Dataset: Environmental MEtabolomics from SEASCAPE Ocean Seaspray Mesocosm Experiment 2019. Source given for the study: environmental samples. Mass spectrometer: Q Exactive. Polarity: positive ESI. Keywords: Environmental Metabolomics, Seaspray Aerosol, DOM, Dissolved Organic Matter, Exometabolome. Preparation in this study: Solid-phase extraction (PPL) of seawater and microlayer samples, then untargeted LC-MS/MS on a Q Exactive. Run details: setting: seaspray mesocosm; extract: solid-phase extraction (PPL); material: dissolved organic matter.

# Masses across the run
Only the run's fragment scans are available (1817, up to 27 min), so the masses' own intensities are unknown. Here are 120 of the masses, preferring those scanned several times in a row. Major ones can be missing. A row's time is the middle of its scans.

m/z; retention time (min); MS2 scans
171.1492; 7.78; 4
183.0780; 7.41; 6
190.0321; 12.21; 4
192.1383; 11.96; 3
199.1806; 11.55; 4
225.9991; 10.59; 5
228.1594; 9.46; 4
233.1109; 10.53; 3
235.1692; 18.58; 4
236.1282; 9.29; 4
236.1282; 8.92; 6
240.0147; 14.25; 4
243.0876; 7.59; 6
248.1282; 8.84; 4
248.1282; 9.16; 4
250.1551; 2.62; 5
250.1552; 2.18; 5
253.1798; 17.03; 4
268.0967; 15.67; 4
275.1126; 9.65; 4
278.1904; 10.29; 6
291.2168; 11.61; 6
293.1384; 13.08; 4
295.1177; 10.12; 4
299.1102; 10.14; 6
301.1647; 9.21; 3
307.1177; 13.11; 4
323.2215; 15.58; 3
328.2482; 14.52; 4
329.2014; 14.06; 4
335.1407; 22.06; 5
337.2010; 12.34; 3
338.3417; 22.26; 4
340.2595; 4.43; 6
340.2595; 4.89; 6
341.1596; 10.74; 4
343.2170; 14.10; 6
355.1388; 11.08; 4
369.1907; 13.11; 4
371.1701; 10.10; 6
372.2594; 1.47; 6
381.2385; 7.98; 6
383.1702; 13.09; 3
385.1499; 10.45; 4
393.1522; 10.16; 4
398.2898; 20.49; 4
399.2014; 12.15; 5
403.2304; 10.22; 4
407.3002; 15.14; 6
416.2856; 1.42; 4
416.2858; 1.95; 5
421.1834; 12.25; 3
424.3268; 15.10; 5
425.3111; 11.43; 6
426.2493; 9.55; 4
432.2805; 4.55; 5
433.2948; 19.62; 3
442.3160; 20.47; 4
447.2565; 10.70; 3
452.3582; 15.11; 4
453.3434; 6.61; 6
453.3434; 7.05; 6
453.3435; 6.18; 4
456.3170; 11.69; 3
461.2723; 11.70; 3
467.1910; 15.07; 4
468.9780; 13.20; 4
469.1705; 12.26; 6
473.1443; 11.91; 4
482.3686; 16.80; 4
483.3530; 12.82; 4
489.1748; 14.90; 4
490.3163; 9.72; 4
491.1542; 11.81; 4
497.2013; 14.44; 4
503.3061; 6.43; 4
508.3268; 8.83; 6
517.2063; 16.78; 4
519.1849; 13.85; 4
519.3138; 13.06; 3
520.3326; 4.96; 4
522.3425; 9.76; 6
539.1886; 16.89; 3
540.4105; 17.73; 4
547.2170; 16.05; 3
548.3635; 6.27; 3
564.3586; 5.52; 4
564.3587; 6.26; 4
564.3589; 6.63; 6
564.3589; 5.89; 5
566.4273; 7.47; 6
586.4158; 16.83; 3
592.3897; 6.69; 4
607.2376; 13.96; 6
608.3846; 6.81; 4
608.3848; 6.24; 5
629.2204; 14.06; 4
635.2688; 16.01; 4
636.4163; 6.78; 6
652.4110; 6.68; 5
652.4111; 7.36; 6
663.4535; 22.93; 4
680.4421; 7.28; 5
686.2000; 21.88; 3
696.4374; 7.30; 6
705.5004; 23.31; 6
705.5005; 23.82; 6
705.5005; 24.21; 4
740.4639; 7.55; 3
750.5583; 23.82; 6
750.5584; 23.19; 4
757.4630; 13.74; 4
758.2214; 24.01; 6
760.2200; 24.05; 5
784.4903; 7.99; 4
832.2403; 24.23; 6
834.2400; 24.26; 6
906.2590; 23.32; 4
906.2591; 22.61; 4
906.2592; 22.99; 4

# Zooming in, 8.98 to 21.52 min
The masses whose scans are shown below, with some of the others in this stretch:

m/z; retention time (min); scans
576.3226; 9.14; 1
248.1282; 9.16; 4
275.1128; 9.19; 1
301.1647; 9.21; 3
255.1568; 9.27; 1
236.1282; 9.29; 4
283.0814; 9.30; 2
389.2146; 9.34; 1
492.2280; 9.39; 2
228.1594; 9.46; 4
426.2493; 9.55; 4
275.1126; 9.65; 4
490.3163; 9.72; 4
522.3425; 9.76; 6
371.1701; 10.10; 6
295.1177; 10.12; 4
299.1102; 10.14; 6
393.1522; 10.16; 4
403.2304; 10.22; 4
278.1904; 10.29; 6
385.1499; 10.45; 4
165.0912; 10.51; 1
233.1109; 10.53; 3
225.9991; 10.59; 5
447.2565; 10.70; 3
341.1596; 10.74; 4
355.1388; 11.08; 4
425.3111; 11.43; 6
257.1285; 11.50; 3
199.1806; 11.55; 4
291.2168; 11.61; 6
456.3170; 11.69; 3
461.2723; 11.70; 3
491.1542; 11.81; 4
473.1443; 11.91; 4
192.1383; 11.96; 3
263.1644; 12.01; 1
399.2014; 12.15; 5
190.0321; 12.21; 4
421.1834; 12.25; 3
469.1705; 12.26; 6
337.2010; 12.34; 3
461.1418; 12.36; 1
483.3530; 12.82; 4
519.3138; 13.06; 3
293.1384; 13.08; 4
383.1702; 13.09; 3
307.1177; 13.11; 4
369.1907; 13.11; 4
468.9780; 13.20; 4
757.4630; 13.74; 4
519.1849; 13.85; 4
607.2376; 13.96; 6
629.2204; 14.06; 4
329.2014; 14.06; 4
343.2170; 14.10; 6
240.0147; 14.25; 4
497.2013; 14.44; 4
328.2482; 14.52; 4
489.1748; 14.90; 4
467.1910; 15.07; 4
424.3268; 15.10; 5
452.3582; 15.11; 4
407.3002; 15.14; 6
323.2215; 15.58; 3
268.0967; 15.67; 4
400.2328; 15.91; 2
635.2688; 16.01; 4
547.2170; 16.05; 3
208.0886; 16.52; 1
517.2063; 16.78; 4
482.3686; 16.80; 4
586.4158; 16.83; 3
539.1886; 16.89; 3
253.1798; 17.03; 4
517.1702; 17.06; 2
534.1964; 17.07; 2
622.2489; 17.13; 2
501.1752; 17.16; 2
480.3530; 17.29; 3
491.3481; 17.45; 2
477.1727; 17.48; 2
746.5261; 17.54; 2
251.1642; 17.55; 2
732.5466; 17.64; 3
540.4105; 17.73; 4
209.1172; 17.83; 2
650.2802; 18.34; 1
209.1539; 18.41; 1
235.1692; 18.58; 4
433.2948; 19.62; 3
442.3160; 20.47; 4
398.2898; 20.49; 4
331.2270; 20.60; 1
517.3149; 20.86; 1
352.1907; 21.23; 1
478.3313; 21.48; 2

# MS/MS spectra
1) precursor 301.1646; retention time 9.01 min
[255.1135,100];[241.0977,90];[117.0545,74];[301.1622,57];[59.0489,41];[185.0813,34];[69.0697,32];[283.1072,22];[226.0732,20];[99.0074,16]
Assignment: Small ions: 117.0545 C5H9O3+, 99.0074 C4H3O3+, 69.0697 C5H9+, 59.0489 C3H7O+.

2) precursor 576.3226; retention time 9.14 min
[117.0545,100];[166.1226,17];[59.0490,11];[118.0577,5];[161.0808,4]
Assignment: [M+NH4]+ of C24H46O14; best candidate, uncertain: COC(=O)COCCOCCOCCOCCOCCOCCOCCOCCOCCOCC(=O)OC. Estimated probability 0.57. Class: Carboxylic acids and derivatives.
Chance of each structure for C24H46O14 [M+NH4]+: 57% COC(=O)COCCOCCOCCOCCOCCOCCOCCOCCOCCOCC(=O)OC; 8% O=C(O)CCOCCOCCOCCOCCOCCOCCOCCOCCOCCOCCC(=O)O; 35% none of these
Peaks: m/z 166.1226 C10H16NO+; m/z 161.0808 C7H13O4+; m/z 117.0545 C5H9O3+; m/z 59.0490 C3H7O+

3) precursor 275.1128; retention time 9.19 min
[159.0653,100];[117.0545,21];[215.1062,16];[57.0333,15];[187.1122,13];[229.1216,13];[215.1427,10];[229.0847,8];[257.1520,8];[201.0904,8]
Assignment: Ion formula probably C12H19O7+. Estimated probability 0.57.
Chance of each structure for C12H18O7 [M+H]+: 9% 2,3-diacetyloxypropyl 4-oxopentanoate, CC(=O)CCC(=O)OCC(COC(C)=O)OC(C)=O; 8% CC(=O)CCC(=O)OC(COC(C)=O)COC(C)=O (in silico); 83% none of these
Peaks: m/z 159.0653 C7H11O4+; m/z 117.0545 C5H9O3+; m/z 57.0333 C3H5O+

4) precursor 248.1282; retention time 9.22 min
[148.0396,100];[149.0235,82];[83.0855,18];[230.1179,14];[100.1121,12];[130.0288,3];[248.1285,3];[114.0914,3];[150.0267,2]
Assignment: [M+H]+ of C14H17NO3, probably 2-(cyclohexylcarbamoyl)benzoic acid, O=C(O)c1ccccc1C(=O)NC1CCCCC1. Estimated probability 0.76.
Chance of each structure for C14H17NO3 [M+H]+: 76% 2-(cyclohexylcarbamoyl)benzoic acid, O=C(O)c1ccccc1C(=O)NC1CCCCC1; 24% none of these
Peaks: m/z 248.1285 precursor; m/z 230.1179 C14H16NO2+ (loss of H2O); m/z 149.0235 C8H5O3+ from *C(=O)c1ccccc1C(=O)O; m/z 148.0396 C8H6NO2+; m/z 100.1121 C6H14N+ from *NC1CCCCC1; m/z 83.0855 C6H11+ from *C1CCCCC1

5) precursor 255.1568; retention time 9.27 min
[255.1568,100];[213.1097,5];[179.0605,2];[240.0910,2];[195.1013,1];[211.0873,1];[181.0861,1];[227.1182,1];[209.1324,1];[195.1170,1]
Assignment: Ion formula probably C12H24NaO4+.

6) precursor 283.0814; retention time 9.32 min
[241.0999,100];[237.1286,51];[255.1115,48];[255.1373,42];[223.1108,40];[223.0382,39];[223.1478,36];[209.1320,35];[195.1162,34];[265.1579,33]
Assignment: The ion is C13H15O7+. This scan alone may not settle the call.

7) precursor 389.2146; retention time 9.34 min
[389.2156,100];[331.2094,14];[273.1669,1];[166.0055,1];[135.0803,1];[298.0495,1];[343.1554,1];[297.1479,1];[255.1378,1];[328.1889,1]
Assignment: Likely formula C17H34O8 ([M+Na]+, ion C17H34NaO8+). This scan alone may not settle the call. Estimated probability 0.92.
Chance of each structure for C17H34O8 [M+Na]+: 8% CC(O)COC(C)COC(C)COC(C)COC(C)COCC(=O)O (in silico); 7% CC(CO)OCC(C)OCC(C)OCC(C)OCC(C)OCC(=O)O (in silico); 85% none of these
Peaks: m/z 389.2156 precursor; m/z 331.2094 C15H32NaO6+ (loss of C2H2O2); m/z 273.1669 C12H26NaO5+; m/z 135.0803 C9H11O+

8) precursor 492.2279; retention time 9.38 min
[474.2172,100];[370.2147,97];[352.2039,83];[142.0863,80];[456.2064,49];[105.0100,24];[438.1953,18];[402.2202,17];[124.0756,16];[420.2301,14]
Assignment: Precursor loses H2O to 474.2172, 2 H2O to 456.2064, 3 H2O to 438.1953. Small ions: 142.0863 C7H12NO2+, 124.0756 C7H10NO+.

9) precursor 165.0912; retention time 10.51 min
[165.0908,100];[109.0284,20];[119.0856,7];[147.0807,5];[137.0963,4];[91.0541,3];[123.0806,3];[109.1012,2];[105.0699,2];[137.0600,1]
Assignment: The ion is C10H13O2+. Estimated probability 1.00.
Peaks: m/z 165.0908 precursor; m/z 147.0807 C10H11O+ (loss of H2O); m/z 137.0963 C9H13O+ (loss of CO); m/z 137.0600 C8H9O2+ (loss of C2H4); m/z 123.0806 C8H11O+ (loss of C2H2O); m/z 119.0856 C9H11+ (loss of CH2O2); m/z 109.1012 C8H13+ (loss of C2O2); m/z 109.0284 C6H5O2+ (loss of C4H8); m/z 105.0699 C8H9+ (loss of C2H4O2); m/z 91.0541 C7H7+ (loss of C3H6O2)

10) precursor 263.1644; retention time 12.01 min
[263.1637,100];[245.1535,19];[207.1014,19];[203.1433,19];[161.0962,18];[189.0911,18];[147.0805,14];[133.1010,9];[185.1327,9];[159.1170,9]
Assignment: Level 3: related to the [M+H-H2O]+ ion of artemisinin, CC1CCC2C(C)C(=O)OC3OC4(C)CCC1C32OO4, with +CH2 -O (-1.9793 Da). That gives C16H23O3+. The scaffold is a hypothesis.
Peaks: m/z 263.1637 precursor; m/z 245.1535 C16H21O2+ (loss of H2O); m/z 207.1014 C12H15O3+ (loss of C4H8); m/z 203.1433 C14H19O+ (loss of C2H4O2); m/z 189.0911 C12H13O2+ (loss of C4H10O); m/z 185.1327 C14H17+ (loss of C2H6O3); m/z 161.0962 C11H13O+; m/z 159.1170 C12H15+; m/z 147.0805 C10H11O+; m/z 133.1010 C10H13+

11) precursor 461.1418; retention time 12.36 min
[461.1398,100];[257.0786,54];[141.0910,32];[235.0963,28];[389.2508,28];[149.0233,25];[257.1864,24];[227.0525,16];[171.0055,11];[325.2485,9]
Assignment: Likely formula C21H26O10 ([M+Na]+, ion C21H26NaO10+). Estimated probability 0.93.
Peaks: m/z 461.1398 precursor; m/z 257.0786 C13H14NaO4+; m/z 235.0963 C13H15O4+; m/z 227.0525 C8H12NaO6+; m/z 149.0233 C8H5O3+; m/z 141.0910 C8H13O2+

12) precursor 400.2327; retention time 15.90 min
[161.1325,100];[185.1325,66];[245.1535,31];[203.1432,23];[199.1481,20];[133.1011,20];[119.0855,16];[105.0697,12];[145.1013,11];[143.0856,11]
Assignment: Likely formula C20H30O7 ([M+NH4]+, ion C20H34NO7+). Estimated probability 0.99.
Peaks: m/z 203.1432 C14H19O+; m/z 199.1481 C15H19+; m/z 185.1325 C14H17+; m/z 161.1325 C12H17+; m/z 145.1013 C11H13+; m/z 143.0856 C11H11+; m/z 133.1011 C10H13+; m/z 119.0855 C9H11+; m/z 105.0697 C8H9+

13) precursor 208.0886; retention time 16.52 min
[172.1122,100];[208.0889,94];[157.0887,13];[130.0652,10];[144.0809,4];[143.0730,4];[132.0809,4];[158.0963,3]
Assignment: Likely formula C12H14ClN ([M+H]+, ion C12H15ClN+). Estimated probability 0.96.
Peaks: m/z 208.0889 precursor; m/z 172.1122 C12H14N+ (loss of HCl); m/z 144.0809 C10H10N+ (loss of C2H5Cl); m/z 130.0652 C9H8N+ (loss of C3H7Cl)

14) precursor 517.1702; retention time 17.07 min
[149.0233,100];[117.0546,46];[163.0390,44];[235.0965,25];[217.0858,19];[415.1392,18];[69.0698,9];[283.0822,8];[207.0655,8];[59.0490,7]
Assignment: The ion is C26H29O11+. Estimated probability 0.94.
Peaks: m/z 415.1392 C22H23O8+; m/z 235.0965 C13H15O4+; m/z 217.0858 C13H13O3+; m/z 207.0655 C11H11O4+; m/z 163.0390 C9H7O3+; m/z 149.0233 C8H5O3+; m/z 117.0546 C5H9O3+; m/z 69.0698 C5H9+; m/z 59.0490 C3H7O+

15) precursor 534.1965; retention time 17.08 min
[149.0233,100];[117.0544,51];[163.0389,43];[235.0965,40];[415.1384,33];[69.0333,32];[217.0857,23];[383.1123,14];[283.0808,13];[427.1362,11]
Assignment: Likely formula C26H28O11 ([M+NH4]+, ion C26H32NO11+). Estimated probability 0.96.
Peaks: m/z 415.1384 C22H23O8+; m/z 383.1123 C21H19O7+; m/z 283.0808 C13H15O7+; m/z 235.0965 C13H15O4+; m/z 217.0857 C13H13O3+; m/z 163.0389 C9H7O3+; m/z 149.0233 C8H5O3+; m/z 117.0544 C5H9O3+; m/z 69.0333 C4H5O+

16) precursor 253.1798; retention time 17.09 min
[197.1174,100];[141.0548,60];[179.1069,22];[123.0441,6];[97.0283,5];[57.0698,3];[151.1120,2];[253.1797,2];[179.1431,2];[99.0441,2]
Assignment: Likely formula C15H24O3 ([M+H]+, ion C15H25O3+). Estimated probability 0.94.
Chance of each structure for C15H24O3 [M+H]+: 9% 5,7-ditert-butyl-8-oxabicyclo[3.2.1]octane-3,6-dione, CC(C)(C)C1C(=O)C2(C(C)(C)C)CC(=O)CC1O2; 4% CC(C)(C)CC(=O)C=CC=CC(=O)OC(C)(C)C (in silico); 87% none of these
Peaks: m/z 253.1797 precursor; m/z 197.1174 C11H17O3+ (loss of C4H8); m/z 179.1069 C11H15O2+ (loss of C4H10O); m/z 141.0548 C7H9O3+; m/z 123.0441 C7H7O2+; m/z 97.0283 C5H5O2+

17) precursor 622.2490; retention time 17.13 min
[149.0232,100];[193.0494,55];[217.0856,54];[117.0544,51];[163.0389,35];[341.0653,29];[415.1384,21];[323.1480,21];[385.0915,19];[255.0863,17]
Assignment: Likely formula C30H36O13 ([M+NH4]+, ion C30H40NO13+). Estimated probability 0.97. Class: Carboxylic acids and derivatives.
Peaks: m/z 415.1384 C22H23O8+; m/z 385.0915 C20H17O8+; m/z 341.0653 C18H13O7+; m/z 323.1480 C17H23O6+; m/z 255.0863 C12H15O6+; m/z 217.0856 C13H13O3+; m/z 193.0494 C10H9O4+; m/z 163.0389 C9H7O3+; m/z 149.0232 C8H5O3+; m/z 117.0544 C5H9O3+

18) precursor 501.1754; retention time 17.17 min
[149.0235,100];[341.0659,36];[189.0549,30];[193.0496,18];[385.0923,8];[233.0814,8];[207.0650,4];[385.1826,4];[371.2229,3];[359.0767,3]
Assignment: The ion is C26H29O10+. Estimated probability 0.95.
Peaks: m/z 385.0923 C20H17O8+; m/z 341.0659 C18H13O7+; m/z 233.0814 C13H13O4+; m/z 207.0650 C11H11O4+; m/z 193.0496 C10H9O4+; m/z 189.0549 C11H9O3+; m/z 149.0235 C8H5O3+

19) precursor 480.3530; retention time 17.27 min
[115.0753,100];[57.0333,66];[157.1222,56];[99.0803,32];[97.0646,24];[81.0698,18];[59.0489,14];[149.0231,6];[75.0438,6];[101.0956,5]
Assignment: Likely formula C24H46O8 ([M+NH4]+, ion C24H50NO8+). Estimated probability 0.97.
Peaks: m/z 157.1222 C9H17O2+; m/z 149.0231 C8H5O3+; m/z 115.0753 C6H11O2+; m/z 101.0956 C6H13O+; m/z 99.0803 C6H11O+; m/z 97.0646 C6H9O+; m/z 81.0698 C6H9+; m/z 75.0438 C3H7O2+; m/z 59.0489 C3H7O+; m/z 57.0333 C3H5O+

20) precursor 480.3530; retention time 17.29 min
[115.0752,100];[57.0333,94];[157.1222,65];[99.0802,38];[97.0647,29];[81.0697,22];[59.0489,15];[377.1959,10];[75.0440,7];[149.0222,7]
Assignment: Likely formula C24H46O8 ([M+NH4]+, ion C24H50NO8+). Estimated probability 0.97.
Peaks: m/z 157.1222 C9H17O2+; m/z 149.0222 C8H5O3+; m/z 115.0752 C6H11O2+; m/z 99.0802 C6H11O+; m/z 97.0647 C6H9O+; m/z 81.0697 C6H9+; m/z 75.0440 C3H7O2+; m/z 59.0489 C3H7O+; m/z 57.0333 C3H5O+

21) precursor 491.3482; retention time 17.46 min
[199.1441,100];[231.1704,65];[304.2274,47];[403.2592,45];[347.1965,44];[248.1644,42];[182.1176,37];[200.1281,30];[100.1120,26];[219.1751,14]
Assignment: Likely formula C28H46N2O5 ([M+H]+, ion C28H47N2O5+). Estimated probability 0.99.
Chance of each structure for C28H46N2O5 [M+H]+: 13% COC(=O)CCC(=O)NCCCCCCNC(=O)CCc1cc(C(C)(C)C)c(O)c(C(C)(C)C)c1 (in silico); 87% none of these
Peaks: m/z 403.2592 C23H35N2O4+ (loss of C5H12O); m/z 347.1965 C19H27N2O4+; m/z 304.2274 C19H30NO2+; m/z 248.1644 C15H22NO2+; m/z 231.1704 C11H23N2O3+; m/z 200.1281 C10H18NO3+; m/z 199.1441 C10H19N2O2+; m/z 182.1176 C10H16NO2+; m/z 100.1120 C6H14N+

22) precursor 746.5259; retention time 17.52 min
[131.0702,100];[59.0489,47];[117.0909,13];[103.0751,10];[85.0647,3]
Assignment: Likely formula C36H72O14 ([M+NH4]+, ion C36H76NO14+). Estimated probability 0.94. Class: Organooxygen compounds.
Chance of each structure for C36H72O14 [M+NH4]+: 16% CC(O)COC(C)COC(C)COC(C)COC(C)COC(C)COC(C)COC(C)COC(C)COC(C)COC(C)COCCC(=O)O; 84% none of these
Peaks: m/z 131.0702 C6H11O3+; m/z 117.0909 C6H13O2+; m/z 103.0751 C5H11O2+; m/z 59.0489 C3H7O+

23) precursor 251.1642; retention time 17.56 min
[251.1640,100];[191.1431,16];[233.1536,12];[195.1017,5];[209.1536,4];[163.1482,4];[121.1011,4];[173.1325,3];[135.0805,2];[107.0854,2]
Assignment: Likely formula C15H22O3 ([M+H]+, ion C15H23O3+). Estimated probability 0.94.
Peaks: m/z 251.1640 precursor; m/z 233.1536 C15H21O2+ (loss of H2O); m/z 209.1536 C13H21O2+ (loss of C2H2O); m/z 195.1017 C11H15O3+ (loss of C4H8); m/z 191.1431 C13H19O+ (loss of C2H4O2); m/z 173.1325 C13H17+ (loss of C2H6O3); m/z 163.1482 C12H19+ (loss of C3H4O3); m/z 135.0805 C9H11O+; m/z 121.1011 C9H13+; m/z 107.0854 C8H11+

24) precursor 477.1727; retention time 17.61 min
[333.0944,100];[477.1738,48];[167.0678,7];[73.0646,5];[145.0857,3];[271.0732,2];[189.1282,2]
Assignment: The ion is C22H30NaO10+. Estimated probability 0.97.
Peaks: m/z 477.1738 precursor; m/z 333.0944 C15H18NaO7+; m/z 167.0678 C7H12NaO3+; m/z 73.0646 C4H9O+

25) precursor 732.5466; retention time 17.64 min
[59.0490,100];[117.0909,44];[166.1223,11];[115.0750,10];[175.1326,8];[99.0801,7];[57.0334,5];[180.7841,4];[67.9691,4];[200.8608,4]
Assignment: PPG (12), CC(O)COC(C)COC(C)COC(C)COC(C)COC(C)COC(C)COC(C)COC(C)COC(C)COC(C)COC(C)CO; C36H74O13, [M+NH4]+. No standard was run. Estimated probability 0.93.
Chance of each structure for C36H74O13 [M+NH4]+: 93% PPG (12), CC(O)COC(C)COC(C)COC(C)COC(C)COC(C)COC(C)COC(C)COC(C)COC(C)COC(C)COC(C)CO; 7% none of these
Peaks: m/z 175.1326 C9H19O3+; m/z 166.1223 C10H16NO+; m/z 117.0909 C6H13O2+; m/z 115.0750 C6H11O2+; m/z 99.0801 C6H11O+; m/z 59.0490 C3H7O+; m/z 57.0334 C3H5O+

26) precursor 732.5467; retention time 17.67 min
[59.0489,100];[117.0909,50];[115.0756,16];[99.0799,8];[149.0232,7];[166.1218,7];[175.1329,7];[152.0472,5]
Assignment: PPG (12), CC(O)COC(C)COC(C)COC(C)COC(C)COC(C)COC(C)COC(C)COC(C)COC(C)COC(C)COC(C)CO; C36H74O13, [M+NH4]+. No standard was run. Estimated probability 0.93. Class: Organooxygen compounds.
Chance of each structure for C36H74O13 [M+NH4]+: 93% PPG (12), CC(O)COC(C)COC(C)COC(C)COC(C)COC(C)COC(C)COC(C)COC(C)COC(C)COC(C)COC(C)CO; 7% none of these
Peaks: m/z 175.1329 C9H19O3+; m/z 166.1218 C10H16NO+; m/z 149.0232 C8H5O3+; m/z 117.0909 C6H13O2+; m/z 115.0756 C6H11O2+; m/z 99.0799 C6H11O+; m/z 59.0489 C3H7O+

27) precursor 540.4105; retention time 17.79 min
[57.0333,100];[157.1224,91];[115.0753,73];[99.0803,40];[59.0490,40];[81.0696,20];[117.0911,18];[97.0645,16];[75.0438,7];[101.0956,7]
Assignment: Likely formula C27H54O9 ([M+NH4]+, ion C27H58NO9+). Estimated probability 0.90.
Chance of each structure for C27H54O9 [M+NH4]+: 19% C=CCOCC(C)OCC(C)OCC(C)OCC(C)OCC(C)OCC(C)OCC(C)OCC(C)O (in silico); 3% C=CCOC(C)COC(C)COC(C)COC(C)COC(C)COC(C)COC(C)COC(C)CO (in silico); 78% none of these
Peaks: m/z 157.1224 C9H17O2+; m/z 117.0911 C6H13O2+; m/z 115.0753 C6H11O2+; m/z 101.0956 C6H13O+; m/z 99.0803 C6H11O+; m/z 97.0645 C6H9O+; m/z 81.0696 C6H9+; m/z 75.0438 C3H7O2+; m/z 59.0490 C3H7O+; m/z 57.0333 C3H5O+

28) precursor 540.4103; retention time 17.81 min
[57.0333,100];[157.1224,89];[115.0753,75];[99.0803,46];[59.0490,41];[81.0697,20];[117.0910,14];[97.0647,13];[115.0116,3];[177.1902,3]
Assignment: Likely formula C27H54O9 ([M+NH4]+, ion C27H58NO9+). Estimated probability 0.90.
Chance of each structure for C27H54O9 [M+NH4]+: 19% C=CCOCC(C)OCC(C)OCC(C)OCC(C)OCC(C)OCC(C)OCC(C)OCC(C)O (in silico); 3% C=CCOC(C)COC(C)COC(C)COC(C)COC(C)COC(C)COC(C)COC(C)CO (in silico); 78% none of these
Peaks: m/z 157.1224 C9H17O2+; m/z 117.0910 C6H13O2+; m/z 115.0753 C6H11O2+; m/z 99.0803 C6H11O+; m/z 97.0647 C6H9O+; m/z 81.0697 C6H9+; m/z 59.0490 C3H7O+; m/z 57.0333 C3H5O+

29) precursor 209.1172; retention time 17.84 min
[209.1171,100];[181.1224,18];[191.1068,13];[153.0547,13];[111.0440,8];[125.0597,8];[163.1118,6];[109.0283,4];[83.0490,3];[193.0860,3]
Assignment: The ion is C12H17O3+. Estimated probability 1.00.
Peaks: m/z 209.1171 precursor; m/z 193.0860 C11H13O3+ (loss of CH4); m/z 191.1068 C12H15O2+ (loss of H2O); m/z 181.1224 C11H17O2+ (loss of CO); m/z 163.1118 C11H15O+ (loss of CH2O2); m/z 153.0547 C8H9O3+ (loss of C4H8); m/z 125.0597 C7H9O2+ (loss of C5H8O); m/z 111.0440 C6H7O2+ (loss of C6H10O); m/z 109.0283 C6H5O2+; m/z 83.0490 C5H7O+

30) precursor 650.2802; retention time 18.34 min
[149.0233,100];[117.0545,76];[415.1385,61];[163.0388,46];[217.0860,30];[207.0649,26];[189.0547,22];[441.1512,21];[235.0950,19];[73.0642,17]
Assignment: Likely formula C32H40O13 ([M+NH4]+, ion C32H44NO13+). Estimated probability 0.95.
Peaks: m/z 415.1385 C22H23O8+; m/z 217.0860 C13H13O3+; m/z 207.0649 C11H11O4+; m/z 189.0547 C11H9O3+; m/z 163.0388 C9H7O3+; m/z 149.0233 C8H5O3+; m/z 117.0545 C5H9O3+; m/z 73.0642 C4H9O+

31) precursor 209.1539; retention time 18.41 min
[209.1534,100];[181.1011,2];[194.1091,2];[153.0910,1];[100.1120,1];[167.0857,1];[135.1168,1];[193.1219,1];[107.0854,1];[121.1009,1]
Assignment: Likely formula C13H20O2 ([M+H]+, ion C13H21O2+). Estimated probability 0.77.
Peaks: m/z 209.1534 precursor; m/z 193.1219 C12H17O2+ (loss of CH4); m/z 153.0910 C9H13O2+ (loss of C4H8); m/z 135.1168 C10H15+ (loss of C3H6O2); m/z 121.1009 C9H13+ (loss of C4H8O2); m/z 107.0854 C8H11+

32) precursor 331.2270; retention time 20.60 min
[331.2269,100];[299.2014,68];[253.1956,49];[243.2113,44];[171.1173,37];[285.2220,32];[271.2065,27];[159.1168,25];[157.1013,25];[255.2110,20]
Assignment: The ion is C21H31O3+. Estimated probability 1.00.
Peaks: m/z 331.2269 precursor; m/z 285.2220 C20H29O+ (loss of CH2O2); m/z 255.2110 C19H27+ (loss of C2H4O3); m/z 253.1956 C19H25+ (loss of C2H6O3); m/z 243.2113 C18H27+ (loss of C3H4O3); m/z 171.1173 C13H15+; m/z 159.1168 C12H15+; m/z 157.1013 C12H13+

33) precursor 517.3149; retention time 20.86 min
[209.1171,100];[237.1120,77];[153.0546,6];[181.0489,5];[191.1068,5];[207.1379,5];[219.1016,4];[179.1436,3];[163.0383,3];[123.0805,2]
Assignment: The ion is C30H45O7+. Estimated probability 0.99.
Peaks: m/z 237.1120 C13H17O4+; m/z 209.1171 C12H17O3+; m/z 207.1379 C13H19O2+; m/z 191.1068 C12H15O2+; m/z 181.0489 C9H9O4+; m/z 153.0546 C8H9O3+

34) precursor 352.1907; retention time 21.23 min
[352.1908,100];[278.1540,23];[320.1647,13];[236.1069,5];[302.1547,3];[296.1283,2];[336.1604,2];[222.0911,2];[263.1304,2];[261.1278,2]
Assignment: The ion is C22H26NO3+. Estimated probability 0.99.
Peaks: m/z 352.1908 precursor; m/z 320.1647 C21H22NO2+ (loss of CH4O); m/z 302.1547 C21H20NO+; m/z 296.1283 C18H18NO3+ (loss of C4H8); m/z 278.1540 C19H20NO+ (loss of C3H6O2); m/z 261.1278 C19H17O+ (loss of C3H9NO2); m/z 236.1069 C16H14NO+; m/z 222.0911 C15H12NO+

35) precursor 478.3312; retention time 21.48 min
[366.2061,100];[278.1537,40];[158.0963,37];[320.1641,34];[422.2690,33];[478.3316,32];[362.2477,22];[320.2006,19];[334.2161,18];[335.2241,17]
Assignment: Ion formula probably C31H44NO3+. Estimated probability 0.82.
Peaks: m/z 478.3316 precursor; m/z 422.2690 C27H36NO3+ (loss of C4H8); m/z 366.2061 C23H28NO3+; m/z 362.2477 C25H32NO+; m/z 335.2241 C23H29NO+•; m/z 334.2161 C23H28NO+; m/z 320.2006 C22H26NO+; m/z 320.1641 C21H22NO2+; m/z 278.1537 C19H20NO+; m/z 158.0963 C11H12N+

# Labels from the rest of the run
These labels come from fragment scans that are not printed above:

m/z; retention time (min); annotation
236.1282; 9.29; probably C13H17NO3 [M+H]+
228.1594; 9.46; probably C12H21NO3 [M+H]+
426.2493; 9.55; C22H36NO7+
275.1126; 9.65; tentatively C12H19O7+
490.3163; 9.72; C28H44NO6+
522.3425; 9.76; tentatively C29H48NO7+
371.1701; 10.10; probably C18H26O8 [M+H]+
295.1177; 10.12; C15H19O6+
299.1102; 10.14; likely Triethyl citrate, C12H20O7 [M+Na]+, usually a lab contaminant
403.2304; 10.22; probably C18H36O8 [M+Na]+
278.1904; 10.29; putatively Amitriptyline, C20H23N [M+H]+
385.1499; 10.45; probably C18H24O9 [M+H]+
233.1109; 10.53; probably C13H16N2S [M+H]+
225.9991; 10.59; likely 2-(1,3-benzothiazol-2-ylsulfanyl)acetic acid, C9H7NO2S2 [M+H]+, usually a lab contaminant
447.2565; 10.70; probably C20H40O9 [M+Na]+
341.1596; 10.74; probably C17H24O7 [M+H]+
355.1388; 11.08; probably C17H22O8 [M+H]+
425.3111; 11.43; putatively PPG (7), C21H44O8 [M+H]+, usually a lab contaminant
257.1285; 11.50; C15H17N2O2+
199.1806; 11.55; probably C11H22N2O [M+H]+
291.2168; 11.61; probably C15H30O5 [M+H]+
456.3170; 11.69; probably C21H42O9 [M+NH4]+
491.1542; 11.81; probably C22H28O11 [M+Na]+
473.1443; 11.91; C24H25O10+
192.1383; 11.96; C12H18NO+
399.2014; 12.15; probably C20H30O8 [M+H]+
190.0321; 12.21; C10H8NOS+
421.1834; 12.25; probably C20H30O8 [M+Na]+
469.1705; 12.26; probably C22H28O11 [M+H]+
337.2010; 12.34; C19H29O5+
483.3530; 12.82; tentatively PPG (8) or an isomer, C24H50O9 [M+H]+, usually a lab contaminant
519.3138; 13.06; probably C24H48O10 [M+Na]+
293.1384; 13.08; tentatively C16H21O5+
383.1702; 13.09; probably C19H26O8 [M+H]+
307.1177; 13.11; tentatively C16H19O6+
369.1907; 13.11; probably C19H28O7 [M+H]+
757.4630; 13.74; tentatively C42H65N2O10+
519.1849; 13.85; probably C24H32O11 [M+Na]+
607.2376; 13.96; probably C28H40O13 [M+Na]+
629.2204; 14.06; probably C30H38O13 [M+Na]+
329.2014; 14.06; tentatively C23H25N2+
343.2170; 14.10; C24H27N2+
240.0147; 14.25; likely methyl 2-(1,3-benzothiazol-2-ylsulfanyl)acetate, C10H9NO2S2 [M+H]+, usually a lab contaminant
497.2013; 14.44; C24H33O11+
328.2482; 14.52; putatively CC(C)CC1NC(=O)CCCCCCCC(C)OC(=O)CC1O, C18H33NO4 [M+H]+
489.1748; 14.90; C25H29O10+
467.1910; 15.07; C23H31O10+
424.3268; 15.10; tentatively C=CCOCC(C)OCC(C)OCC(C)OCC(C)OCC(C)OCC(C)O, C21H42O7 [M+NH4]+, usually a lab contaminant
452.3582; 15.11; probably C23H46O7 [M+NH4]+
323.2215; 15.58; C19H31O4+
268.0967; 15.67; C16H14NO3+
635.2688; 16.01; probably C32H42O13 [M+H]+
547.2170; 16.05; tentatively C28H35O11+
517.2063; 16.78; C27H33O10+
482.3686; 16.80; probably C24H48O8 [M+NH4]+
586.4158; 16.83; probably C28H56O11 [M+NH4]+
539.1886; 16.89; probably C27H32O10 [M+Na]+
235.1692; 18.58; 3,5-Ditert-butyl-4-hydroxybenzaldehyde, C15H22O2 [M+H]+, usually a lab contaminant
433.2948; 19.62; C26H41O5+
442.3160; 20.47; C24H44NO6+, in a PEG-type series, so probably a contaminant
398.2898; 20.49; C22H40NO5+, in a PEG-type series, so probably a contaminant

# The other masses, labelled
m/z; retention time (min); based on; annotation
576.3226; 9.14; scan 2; tentatively COC(=O)COCCOCCOCCOCCOCCOCCOCCOCCOCCOCC(=O)OC, C24H46O14 [M+NH4]+, usually a lab contaminant
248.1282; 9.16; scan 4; likely 2-(cyclohexylcarbamoyl)benzoic acid, C14H17NO3 [M+H]+
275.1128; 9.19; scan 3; tentatively C12H19O7+
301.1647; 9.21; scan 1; unassigned
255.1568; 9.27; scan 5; tentatively C12H24NaO4+
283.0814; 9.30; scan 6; probably C13H15O7+
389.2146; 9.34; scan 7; probably C17H34O8 [M+Na]+
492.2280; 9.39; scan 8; unassigned
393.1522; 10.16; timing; probably [M+Na]+ of the molecule that gives 371.1701 (C18H26O8)
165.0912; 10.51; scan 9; C10H13O2+
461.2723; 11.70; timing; probably [M+Na]+ of the molecule that gives 456.3170 (C21H42O9)
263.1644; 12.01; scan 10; C16H23O3+
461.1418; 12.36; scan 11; probably C21H26O10 [M+Na]+
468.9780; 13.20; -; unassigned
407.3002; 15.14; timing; probably [M+H]+ of the molecule that gives 424.3268 (tentatively C=CCOCC(C)OCC(C)OCC(C)OCC(C)OCC(C)OCC(C)O), usually a lab contaminant
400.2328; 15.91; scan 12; probably C20H30O7 [M+NH4]+
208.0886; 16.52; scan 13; probably C12H14ClN [M+H]+
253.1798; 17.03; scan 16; probably C15H24O3 [M+H]+
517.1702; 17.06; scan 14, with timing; probably [M+H]+ of the molecule that gives 534.1964 (C26H28O11)
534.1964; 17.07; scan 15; probably C26H28O11 [M+NH4]+
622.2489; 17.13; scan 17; probably C30H36O13 [M+NH4]+
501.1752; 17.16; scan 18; C26H29O10+
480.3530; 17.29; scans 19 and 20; probably C24H46O8 [M+NH4]+
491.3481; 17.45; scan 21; probably C28H46N2O5 [M+H]+
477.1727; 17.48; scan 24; C22H30NaO10+
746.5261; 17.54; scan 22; probably C36H72O14 [M+NH4]+
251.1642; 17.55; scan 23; probably C15H22O3 [M+H]+
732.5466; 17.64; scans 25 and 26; PPG (12), C36H74O13 [M+NH4]+, usually a lab contaminant
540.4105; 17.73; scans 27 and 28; probably C27H54O9 [M+NH4]+
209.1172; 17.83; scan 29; C12H17O3+
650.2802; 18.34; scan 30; probably C32H40O13 [M+NH4]+
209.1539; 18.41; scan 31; probably C13H20O2 [M+H]+
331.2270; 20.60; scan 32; C21H31O3+
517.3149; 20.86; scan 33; C30H45O7+
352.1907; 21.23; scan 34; C22H26NO3+
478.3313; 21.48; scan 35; tentatively C31H44NO3+

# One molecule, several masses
- At 10.10 min, 2 masses probably come from one molecule, C18H26O8: 371.1701 [M+H]+ and 393.1522 [M+Na]+.
- At 11.69 min, 2 masses probably come from one molecule, C21H42O9: 456.3170 [M+NH4]+ and 461.2723 [M+Na]+.
- At 15.10 min, 2 masses probably come from one molecule, tentatively C=CCOCC(C)OCC(C)OCC(C)OCC(C)OCC(C)OCC(C)O (C21H42O7), usually a lab contaminant: 424.3268 [M+NH4]+ and 407.3002 [M+H]+.
- At 17.07 min, 2 masses probably come from one molecule, C26H28O11: 534.1964 [M+NH4]+ and 517.1702 [M+H]+.